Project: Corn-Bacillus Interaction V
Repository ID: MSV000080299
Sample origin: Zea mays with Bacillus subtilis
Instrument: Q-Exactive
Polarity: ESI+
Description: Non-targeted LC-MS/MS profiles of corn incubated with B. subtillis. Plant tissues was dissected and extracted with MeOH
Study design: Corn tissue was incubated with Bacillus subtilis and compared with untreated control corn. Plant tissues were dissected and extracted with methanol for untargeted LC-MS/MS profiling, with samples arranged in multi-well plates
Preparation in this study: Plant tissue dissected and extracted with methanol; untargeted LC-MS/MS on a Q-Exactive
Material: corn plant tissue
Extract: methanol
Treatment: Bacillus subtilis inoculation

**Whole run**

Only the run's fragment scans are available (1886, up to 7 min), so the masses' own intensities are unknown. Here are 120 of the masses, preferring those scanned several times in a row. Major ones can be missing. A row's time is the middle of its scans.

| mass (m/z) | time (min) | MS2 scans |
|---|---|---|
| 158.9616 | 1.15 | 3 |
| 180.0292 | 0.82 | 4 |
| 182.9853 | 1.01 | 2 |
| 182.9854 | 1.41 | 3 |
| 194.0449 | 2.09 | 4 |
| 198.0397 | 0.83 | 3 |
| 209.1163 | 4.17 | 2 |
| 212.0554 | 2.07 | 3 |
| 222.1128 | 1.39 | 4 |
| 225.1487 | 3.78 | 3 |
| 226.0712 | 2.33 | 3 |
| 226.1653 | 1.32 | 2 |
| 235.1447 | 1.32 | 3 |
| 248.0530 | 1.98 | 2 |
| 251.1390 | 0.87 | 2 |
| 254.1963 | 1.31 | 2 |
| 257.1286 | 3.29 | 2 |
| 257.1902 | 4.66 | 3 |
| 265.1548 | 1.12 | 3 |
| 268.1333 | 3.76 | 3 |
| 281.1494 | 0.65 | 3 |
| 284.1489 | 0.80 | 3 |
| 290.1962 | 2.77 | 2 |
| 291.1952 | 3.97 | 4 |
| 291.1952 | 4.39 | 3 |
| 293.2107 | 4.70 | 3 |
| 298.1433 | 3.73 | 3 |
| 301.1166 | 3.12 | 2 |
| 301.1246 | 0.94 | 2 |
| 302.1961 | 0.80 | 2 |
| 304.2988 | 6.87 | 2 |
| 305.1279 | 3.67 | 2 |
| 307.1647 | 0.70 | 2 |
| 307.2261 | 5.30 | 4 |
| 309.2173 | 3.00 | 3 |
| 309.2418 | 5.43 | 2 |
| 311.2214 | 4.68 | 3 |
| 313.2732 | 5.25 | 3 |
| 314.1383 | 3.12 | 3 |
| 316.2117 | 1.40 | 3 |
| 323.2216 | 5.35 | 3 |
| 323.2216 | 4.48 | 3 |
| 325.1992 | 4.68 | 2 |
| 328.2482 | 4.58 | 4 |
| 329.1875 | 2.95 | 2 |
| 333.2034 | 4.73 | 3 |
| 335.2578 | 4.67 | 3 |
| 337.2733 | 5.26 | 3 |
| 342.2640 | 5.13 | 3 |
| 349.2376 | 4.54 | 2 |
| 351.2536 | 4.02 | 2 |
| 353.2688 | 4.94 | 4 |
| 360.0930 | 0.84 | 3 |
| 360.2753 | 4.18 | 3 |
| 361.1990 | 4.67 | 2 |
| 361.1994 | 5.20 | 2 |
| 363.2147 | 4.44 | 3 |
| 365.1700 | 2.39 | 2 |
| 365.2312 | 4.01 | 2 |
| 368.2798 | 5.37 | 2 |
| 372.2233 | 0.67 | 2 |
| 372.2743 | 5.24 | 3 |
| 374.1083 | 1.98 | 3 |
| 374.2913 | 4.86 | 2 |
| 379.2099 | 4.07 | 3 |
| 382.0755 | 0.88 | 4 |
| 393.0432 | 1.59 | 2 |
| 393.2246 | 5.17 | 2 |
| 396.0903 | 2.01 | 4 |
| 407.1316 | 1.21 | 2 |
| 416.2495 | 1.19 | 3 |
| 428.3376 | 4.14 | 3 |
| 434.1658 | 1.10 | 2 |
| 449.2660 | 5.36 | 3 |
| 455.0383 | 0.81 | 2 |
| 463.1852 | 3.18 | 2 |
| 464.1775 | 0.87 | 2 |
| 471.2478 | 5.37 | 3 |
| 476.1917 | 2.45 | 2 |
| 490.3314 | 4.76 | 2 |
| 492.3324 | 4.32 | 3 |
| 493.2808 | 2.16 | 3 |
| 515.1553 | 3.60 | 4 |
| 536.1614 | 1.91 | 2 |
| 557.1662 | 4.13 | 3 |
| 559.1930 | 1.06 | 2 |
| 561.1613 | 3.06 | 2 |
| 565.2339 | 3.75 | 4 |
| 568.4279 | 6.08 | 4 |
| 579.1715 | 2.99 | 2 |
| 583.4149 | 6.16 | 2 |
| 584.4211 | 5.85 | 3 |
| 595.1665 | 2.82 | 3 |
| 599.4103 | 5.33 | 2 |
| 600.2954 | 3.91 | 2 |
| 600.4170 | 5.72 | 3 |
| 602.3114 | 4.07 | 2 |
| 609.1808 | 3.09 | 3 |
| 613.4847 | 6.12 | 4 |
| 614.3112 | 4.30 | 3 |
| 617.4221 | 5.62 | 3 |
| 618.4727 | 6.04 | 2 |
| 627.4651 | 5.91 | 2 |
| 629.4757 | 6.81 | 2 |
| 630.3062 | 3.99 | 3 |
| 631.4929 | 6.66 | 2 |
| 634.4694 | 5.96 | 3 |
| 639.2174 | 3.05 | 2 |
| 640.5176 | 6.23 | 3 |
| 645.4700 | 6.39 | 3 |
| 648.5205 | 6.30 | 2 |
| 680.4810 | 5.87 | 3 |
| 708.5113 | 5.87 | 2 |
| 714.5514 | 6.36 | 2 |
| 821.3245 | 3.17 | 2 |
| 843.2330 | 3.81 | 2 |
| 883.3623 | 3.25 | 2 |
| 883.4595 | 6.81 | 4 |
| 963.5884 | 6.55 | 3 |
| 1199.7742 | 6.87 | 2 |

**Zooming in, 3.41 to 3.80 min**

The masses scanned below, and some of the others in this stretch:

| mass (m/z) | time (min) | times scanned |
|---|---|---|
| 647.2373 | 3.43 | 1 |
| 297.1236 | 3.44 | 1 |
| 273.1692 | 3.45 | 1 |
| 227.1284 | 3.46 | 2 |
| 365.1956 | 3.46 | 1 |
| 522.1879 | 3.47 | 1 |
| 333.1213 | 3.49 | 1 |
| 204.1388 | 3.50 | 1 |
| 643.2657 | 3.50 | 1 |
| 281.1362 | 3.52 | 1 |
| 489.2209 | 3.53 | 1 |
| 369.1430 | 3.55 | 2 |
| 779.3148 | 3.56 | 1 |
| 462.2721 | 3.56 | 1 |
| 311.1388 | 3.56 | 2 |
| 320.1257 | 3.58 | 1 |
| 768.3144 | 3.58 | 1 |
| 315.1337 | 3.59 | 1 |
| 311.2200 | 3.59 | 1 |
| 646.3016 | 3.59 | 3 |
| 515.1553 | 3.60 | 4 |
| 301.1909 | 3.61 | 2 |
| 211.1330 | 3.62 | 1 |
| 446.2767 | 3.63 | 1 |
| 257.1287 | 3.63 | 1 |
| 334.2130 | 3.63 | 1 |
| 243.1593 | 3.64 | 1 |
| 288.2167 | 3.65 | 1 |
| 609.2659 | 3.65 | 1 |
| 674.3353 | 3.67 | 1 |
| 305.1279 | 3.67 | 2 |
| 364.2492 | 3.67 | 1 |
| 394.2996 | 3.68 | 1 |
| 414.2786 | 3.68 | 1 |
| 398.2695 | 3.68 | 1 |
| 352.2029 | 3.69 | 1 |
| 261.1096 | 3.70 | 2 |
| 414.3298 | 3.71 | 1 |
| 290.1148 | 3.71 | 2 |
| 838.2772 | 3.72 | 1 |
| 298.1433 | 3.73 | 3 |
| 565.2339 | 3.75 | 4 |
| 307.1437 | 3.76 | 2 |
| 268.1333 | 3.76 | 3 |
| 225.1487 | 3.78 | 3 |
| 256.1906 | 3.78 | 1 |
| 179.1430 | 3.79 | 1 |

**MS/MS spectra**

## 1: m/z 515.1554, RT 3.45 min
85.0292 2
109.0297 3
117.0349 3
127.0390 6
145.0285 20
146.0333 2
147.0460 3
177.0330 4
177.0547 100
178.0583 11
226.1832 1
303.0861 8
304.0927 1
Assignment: Assigned ions: 303.0861 C16H15O6+, 177.0547 C10H9O3+, 145.0285 C9H5O2+. C26H27O11+; most likely C26H26O11 as [M+H]+. No structure assigned. (p = 0.71).
Structure candidates for C26H28O12 [M+H-H2O]+, most likely first:
0.09 COc1cc(C=CC(=O)OC2C(O)C(O)C(O)C(OC(=O)C=Cc3ccc(O)c(OC)c3)C2O)ccc1O
0.06 COc1cc(C=CC(=O)OC2C(O)C(O)C(OC(=O)C=Cc3ccc(O)c(OC)c3)C(O)C2O)ccc1O
0.85 not listed

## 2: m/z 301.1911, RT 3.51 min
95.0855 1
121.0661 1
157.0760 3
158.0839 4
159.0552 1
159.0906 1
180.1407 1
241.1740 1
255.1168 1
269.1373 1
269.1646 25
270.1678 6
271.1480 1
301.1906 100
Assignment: Fragment formulas: 269.1646 C17H21N2O+, 159.0552 C9H7N2O+, 157.0760 C10H9N2+, 95.0855 C7H11+. Tentative composition C18H25N2O2+. (p = 0.57)

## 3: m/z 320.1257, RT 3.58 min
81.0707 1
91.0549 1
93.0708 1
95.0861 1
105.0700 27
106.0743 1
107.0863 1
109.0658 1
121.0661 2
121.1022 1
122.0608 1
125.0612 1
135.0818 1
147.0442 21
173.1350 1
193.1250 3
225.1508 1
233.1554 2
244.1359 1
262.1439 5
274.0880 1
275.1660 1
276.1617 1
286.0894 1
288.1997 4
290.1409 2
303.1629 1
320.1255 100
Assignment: C18H19NNaO3+; most likely C18H19NO3 as [M+Na]+. No structure assigned. This ion alone may not settle the call. (p = 0.90)

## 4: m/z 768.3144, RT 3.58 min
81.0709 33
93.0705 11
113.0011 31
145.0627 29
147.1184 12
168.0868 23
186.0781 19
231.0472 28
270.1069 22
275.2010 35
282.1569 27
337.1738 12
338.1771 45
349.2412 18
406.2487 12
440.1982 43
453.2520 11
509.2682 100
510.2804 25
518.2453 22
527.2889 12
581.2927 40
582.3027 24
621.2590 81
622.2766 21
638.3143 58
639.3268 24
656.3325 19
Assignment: By mass alone: 93.0705 C7H9+.

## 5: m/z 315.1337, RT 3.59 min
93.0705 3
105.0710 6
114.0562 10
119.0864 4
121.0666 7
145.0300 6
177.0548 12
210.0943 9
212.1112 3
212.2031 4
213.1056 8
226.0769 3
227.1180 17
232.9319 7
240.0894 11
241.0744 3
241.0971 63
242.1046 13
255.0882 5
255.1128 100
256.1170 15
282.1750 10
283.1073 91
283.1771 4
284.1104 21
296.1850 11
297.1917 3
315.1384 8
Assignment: Assigned product ions: 283.1073 C16H15N2O3+, 255.1128 C15H15N2O2+, 241.0971 C14H13N2O2+. C17H19N2O4+; most likely C17H18N2O4 as [M+H]+. No structure assigned. (p = 0.79)

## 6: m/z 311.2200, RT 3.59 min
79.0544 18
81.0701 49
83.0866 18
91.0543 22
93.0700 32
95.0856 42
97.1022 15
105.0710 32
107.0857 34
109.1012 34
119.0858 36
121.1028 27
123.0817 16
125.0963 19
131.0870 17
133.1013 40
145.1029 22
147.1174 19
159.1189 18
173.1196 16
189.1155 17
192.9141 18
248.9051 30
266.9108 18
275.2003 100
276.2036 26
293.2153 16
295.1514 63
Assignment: Fragment formulas: 275.2003 C18H27O2+, 133.1013 C10H13+, 119.0858 C9H11+, 109.1012 C8H13+, 95.0856 C7H11+, 81.0701 C6H9+. Composition C18H31O4+; not identified further.

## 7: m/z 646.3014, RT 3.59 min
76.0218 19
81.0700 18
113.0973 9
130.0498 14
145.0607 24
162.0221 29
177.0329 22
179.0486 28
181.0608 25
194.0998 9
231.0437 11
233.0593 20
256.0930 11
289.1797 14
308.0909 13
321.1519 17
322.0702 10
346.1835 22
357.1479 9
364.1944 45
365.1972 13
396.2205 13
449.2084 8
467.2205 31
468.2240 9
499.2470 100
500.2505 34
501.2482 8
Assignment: By mass alone: 145.0607 C5H9N2O3+, 130.0498 C5H8NO3+, 81.0700 C6H9+.

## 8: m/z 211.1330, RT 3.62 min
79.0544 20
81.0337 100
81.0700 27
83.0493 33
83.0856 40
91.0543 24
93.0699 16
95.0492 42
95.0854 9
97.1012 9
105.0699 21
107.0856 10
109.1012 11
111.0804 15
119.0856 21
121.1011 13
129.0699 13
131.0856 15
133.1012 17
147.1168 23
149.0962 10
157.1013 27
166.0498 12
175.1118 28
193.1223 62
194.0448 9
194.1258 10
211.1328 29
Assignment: Fragments: 193.1223 C12H17O2+, 95.0492 C6H7O+, 83.0856 C6H11+, 81.0337 C5H5O+. Composition C12H19O3+; not identified further. (p = 1.00)

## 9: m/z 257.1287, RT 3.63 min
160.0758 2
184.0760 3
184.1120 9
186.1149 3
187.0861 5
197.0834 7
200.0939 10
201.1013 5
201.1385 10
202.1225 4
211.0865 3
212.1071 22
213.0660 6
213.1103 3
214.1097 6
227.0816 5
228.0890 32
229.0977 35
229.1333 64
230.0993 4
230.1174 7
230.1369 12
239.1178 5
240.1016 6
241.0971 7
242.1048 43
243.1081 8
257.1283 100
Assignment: Peaks explained: 229.1333 C14H17N2O+, 229.0977 C13H13N2O2+, 212.1071 C14H14NO+, 201.1385 C13H17N2+. Composition C15H17N2O2+; not identified further. (p = 1.00)

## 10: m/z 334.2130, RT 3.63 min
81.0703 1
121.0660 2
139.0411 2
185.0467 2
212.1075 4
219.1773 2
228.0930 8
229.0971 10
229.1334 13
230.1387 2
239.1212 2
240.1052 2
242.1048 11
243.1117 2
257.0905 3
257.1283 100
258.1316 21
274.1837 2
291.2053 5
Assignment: Fragments: 291.2053 C17H27N2O2+, 257.1283 C15H17N2O2+, 229.1334 C14H17N2O+. Tentative composition C18H28N3O3+. (p = 0.80)

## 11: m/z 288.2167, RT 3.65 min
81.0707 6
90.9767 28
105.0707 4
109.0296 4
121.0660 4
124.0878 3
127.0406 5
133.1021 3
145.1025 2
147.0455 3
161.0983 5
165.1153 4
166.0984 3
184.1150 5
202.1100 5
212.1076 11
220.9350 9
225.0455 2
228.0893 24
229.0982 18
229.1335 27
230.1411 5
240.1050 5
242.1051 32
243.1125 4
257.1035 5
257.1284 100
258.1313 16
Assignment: Tentative composition C15H30NO4+. This spectrum alone may not be enough to confirm it. Some main peaks are unassigned, so the spectrum may be mixed.

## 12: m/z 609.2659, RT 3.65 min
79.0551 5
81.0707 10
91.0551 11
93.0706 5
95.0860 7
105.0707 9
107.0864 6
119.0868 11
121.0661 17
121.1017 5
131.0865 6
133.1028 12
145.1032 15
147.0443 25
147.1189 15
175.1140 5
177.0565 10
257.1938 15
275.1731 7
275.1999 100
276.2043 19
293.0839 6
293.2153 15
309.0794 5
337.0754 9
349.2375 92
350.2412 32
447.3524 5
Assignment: Fragment formulas: 349.2375 C21H33O4+, 275.1999 C18H27O2+, 147.0443 C9H7O2+, 105.0707 C8H9+, 91.0551 C7H7+, 81.0707 C6H9+. C27H46O13P+; most likely C27H45O13P as [M+H]+. No structure assigned. (p = 0.77)

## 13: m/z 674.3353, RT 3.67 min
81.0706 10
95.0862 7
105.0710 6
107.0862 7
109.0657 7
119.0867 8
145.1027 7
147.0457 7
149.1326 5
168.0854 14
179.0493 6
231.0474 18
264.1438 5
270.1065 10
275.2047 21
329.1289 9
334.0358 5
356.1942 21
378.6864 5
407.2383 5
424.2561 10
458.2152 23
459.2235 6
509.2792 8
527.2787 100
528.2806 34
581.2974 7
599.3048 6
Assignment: By mass alone: 149.1326 C11H17+, 109.0657 C7H9O+, 107.0862 C8H11+, 95.0862 C7H11+, 81.0706 C6H9+.

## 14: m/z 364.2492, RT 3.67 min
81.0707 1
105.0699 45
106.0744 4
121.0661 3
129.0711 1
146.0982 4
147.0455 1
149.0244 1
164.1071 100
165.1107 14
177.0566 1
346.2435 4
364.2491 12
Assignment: Peaks explained: 164.1071 C10H14NO+, 105.0699 C8H9+. Tentative composition C21H34NO4+. (p = 0.65)

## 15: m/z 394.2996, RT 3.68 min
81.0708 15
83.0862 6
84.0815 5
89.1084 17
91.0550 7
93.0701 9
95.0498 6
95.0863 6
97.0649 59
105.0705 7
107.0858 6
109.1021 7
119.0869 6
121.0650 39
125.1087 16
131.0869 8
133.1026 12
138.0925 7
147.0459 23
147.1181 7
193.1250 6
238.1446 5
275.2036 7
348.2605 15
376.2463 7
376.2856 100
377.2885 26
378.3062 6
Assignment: By mass alone: 121.0650 C8H9O+, 105.0705 C8H9+, 97.0649 C6H9O+, 93.0701 C7H9+, 91.0550 C7H7+.

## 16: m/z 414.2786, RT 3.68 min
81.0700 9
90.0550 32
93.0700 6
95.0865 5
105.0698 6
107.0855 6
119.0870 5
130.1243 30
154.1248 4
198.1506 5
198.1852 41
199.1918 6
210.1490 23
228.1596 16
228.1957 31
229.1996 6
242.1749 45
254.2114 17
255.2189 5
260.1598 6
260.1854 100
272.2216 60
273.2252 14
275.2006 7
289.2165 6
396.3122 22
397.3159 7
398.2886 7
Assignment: By mass alone: 107.0855 C8H11+, 105.0698 C8H9+, 93.0700 C7H9+, 90.0550 C3H8NO2+, 81.0700 C6H9+.

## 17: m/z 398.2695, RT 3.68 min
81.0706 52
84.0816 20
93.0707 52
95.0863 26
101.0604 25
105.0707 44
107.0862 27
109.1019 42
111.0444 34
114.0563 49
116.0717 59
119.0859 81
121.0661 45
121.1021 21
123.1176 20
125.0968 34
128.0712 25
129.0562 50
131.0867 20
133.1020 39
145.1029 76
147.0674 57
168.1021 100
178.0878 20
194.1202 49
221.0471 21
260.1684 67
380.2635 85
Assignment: By mass alone: 119.0859 C9H11+, 109.1019 C8H13+, 105.0707 C8H9+, 93.0707 C7H9+, 81.0706 C6H9+.

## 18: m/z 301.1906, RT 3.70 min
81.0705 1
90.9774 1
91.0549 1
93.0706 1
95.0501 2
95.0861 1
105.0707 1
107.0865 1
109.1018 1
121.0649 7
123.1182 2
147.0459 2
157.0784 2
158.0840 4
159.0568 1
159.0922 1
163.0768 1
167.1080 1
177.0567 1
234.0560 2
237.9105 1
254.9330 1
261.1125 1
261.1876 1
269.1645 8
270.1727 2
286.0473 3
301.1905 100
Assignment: Assigned ions: 269.1645 C17H21N2O+, 121.0649 C8H9O+, 105.0707 C8H9+, 95.0861 C7H11+, 95.0501 C6H7O+, 93.0706 C7H9+. Tentative composition C18H25N2O2+. (p = 0.83)

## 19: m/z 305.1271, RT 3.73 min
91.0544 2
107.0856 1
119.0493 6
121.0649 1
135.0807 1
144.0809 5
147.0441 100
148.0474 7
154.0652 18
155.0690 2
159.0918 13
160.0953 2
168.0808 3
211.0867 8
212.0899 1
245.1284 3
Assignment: Fragments: 154.0652 C11H8N+, 147.0441 C9H7O2+. C19H17N2O2+; most likely C19H16N2O2 as [M+H]+. No structure assigned. (p = 0.84).
Structure candidates for C19H18N2O3 [M+H-H2O]+, most likely first:
0.12 N-(p-Coumaroyl) serotonin, O=C(C=Cc1ccc(O)cc1)NCCc1c[nH]c2ccc(O)cc12
0.88 not listed

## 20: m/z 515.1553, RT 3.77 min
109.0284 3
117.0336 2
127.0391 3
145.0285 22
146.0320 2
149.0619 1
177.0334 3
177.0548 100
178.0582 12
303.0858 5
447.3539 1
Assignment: C26H27O11+; most likely C26H26O11 as [M+H]+. No structure assigned. (p = 0.71).
Structure candidates for C26H28O12 [M+H-H2O]+, most likely first:
0.09 COc1cc(C=CC(=O)OC2C(O)C(O)C(O)C(OC(=O)C=Cc3ccc(O)c(OC)c3)C2O)ccc1O
0.06 COc1cc(C=CC(=O)OC2C(O)C(O)C(OC(=O)C=Cc3ccc(O)c(OC)c3)C(O)C2O)ccc1O
0.85 not listed

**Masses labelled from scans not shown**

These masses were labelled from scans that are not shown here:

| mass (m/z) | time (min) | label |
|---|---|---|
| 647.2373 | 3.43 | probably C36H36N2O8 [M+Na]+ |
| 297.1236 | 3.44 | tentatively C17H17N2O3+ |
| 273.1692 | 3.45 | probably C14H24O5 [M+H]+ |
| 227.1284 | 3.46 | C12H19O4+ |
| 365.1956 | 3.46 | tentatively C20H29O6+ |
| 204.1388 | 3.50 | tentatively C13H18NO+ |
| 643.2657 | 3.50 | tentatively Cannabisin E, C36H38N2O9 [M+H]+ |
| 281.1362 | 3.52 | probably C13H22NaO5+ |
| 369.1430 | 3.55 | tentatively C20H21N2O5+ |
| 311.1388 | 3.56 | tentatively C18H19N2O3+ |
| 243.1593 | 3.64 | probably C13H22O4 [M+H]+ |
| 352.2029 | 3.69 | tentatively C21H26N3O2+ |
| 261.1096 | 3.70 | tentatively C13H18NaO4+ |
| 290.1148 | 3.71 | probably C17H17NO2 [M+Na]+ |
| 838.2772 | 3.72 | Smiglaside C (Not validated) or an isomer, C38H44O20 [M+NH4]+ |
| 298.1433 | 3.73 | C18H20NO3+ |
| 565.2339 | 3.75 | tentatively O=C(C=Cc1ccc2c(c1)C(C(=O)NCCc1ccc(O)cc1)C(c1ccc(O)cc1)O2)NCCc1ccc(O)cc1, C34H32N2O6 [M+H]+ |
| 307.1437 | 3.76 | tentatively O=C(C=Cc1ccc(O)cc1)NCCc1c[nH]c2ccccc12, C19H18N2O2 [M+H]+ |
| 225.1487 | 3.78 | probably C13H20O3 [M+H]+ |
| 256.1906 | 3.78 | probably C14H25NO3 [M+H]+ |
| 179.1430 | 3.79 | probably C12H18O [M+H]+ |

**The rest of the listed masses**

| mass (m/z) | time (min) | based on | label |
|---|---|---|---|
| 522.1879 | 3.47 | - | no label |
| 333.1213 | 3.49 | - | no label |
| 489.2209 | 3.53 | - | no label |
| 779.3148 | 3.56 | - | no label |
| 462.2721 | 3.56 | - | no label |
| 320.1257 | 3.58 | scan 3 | probably C18H19NO3 [M+Na]+ |
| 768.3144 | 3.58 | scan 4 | no label |
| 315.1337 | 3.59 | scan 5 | probably C17H18N2O4 [M+H]+ |
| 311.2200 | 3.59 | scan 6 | probably C18H31O4+ |
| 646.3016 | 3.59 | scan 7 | no label |
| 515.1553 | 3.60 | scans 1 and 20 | probably C26H26O11 [M+H]+ |
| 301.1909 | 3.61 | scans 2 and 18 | tentatively C18H25N2O2+ |
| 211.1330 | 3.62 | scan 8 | C12H19O3+ |
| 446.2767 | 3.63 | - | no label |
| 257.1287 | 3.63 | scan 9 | C15H17N2O2+ |
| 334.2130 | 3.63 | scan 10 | tentatively C18H28N3O3+ |
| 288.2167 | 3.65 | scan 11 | tentatively C15H30NO4+ (the spectrum may be mixed) |
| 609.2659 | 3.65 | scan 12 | probably C27H45O13P [M+H]+ |
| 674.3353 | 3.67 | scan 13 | no label |
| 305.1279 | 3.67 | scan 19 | probably C19H16N2O2 [M+H]+ |
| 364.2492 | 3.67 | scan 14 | tentatively C21H34NO4+ |
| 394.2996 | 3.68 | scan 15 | no label |
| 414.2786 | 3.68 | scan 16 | no label |
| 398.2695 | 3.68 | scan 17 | no label |
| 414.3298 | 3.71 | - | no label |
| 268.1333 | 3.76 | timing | probably [M+H]+ of the molecule that gives 290.1148 (C17H17NO2) |

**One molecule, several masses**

- At 3.71 min, 2 masses probably come from one molecule, C17H17NO2: 290.1148 [M+Na]+ and 268.1333 [M+H]+.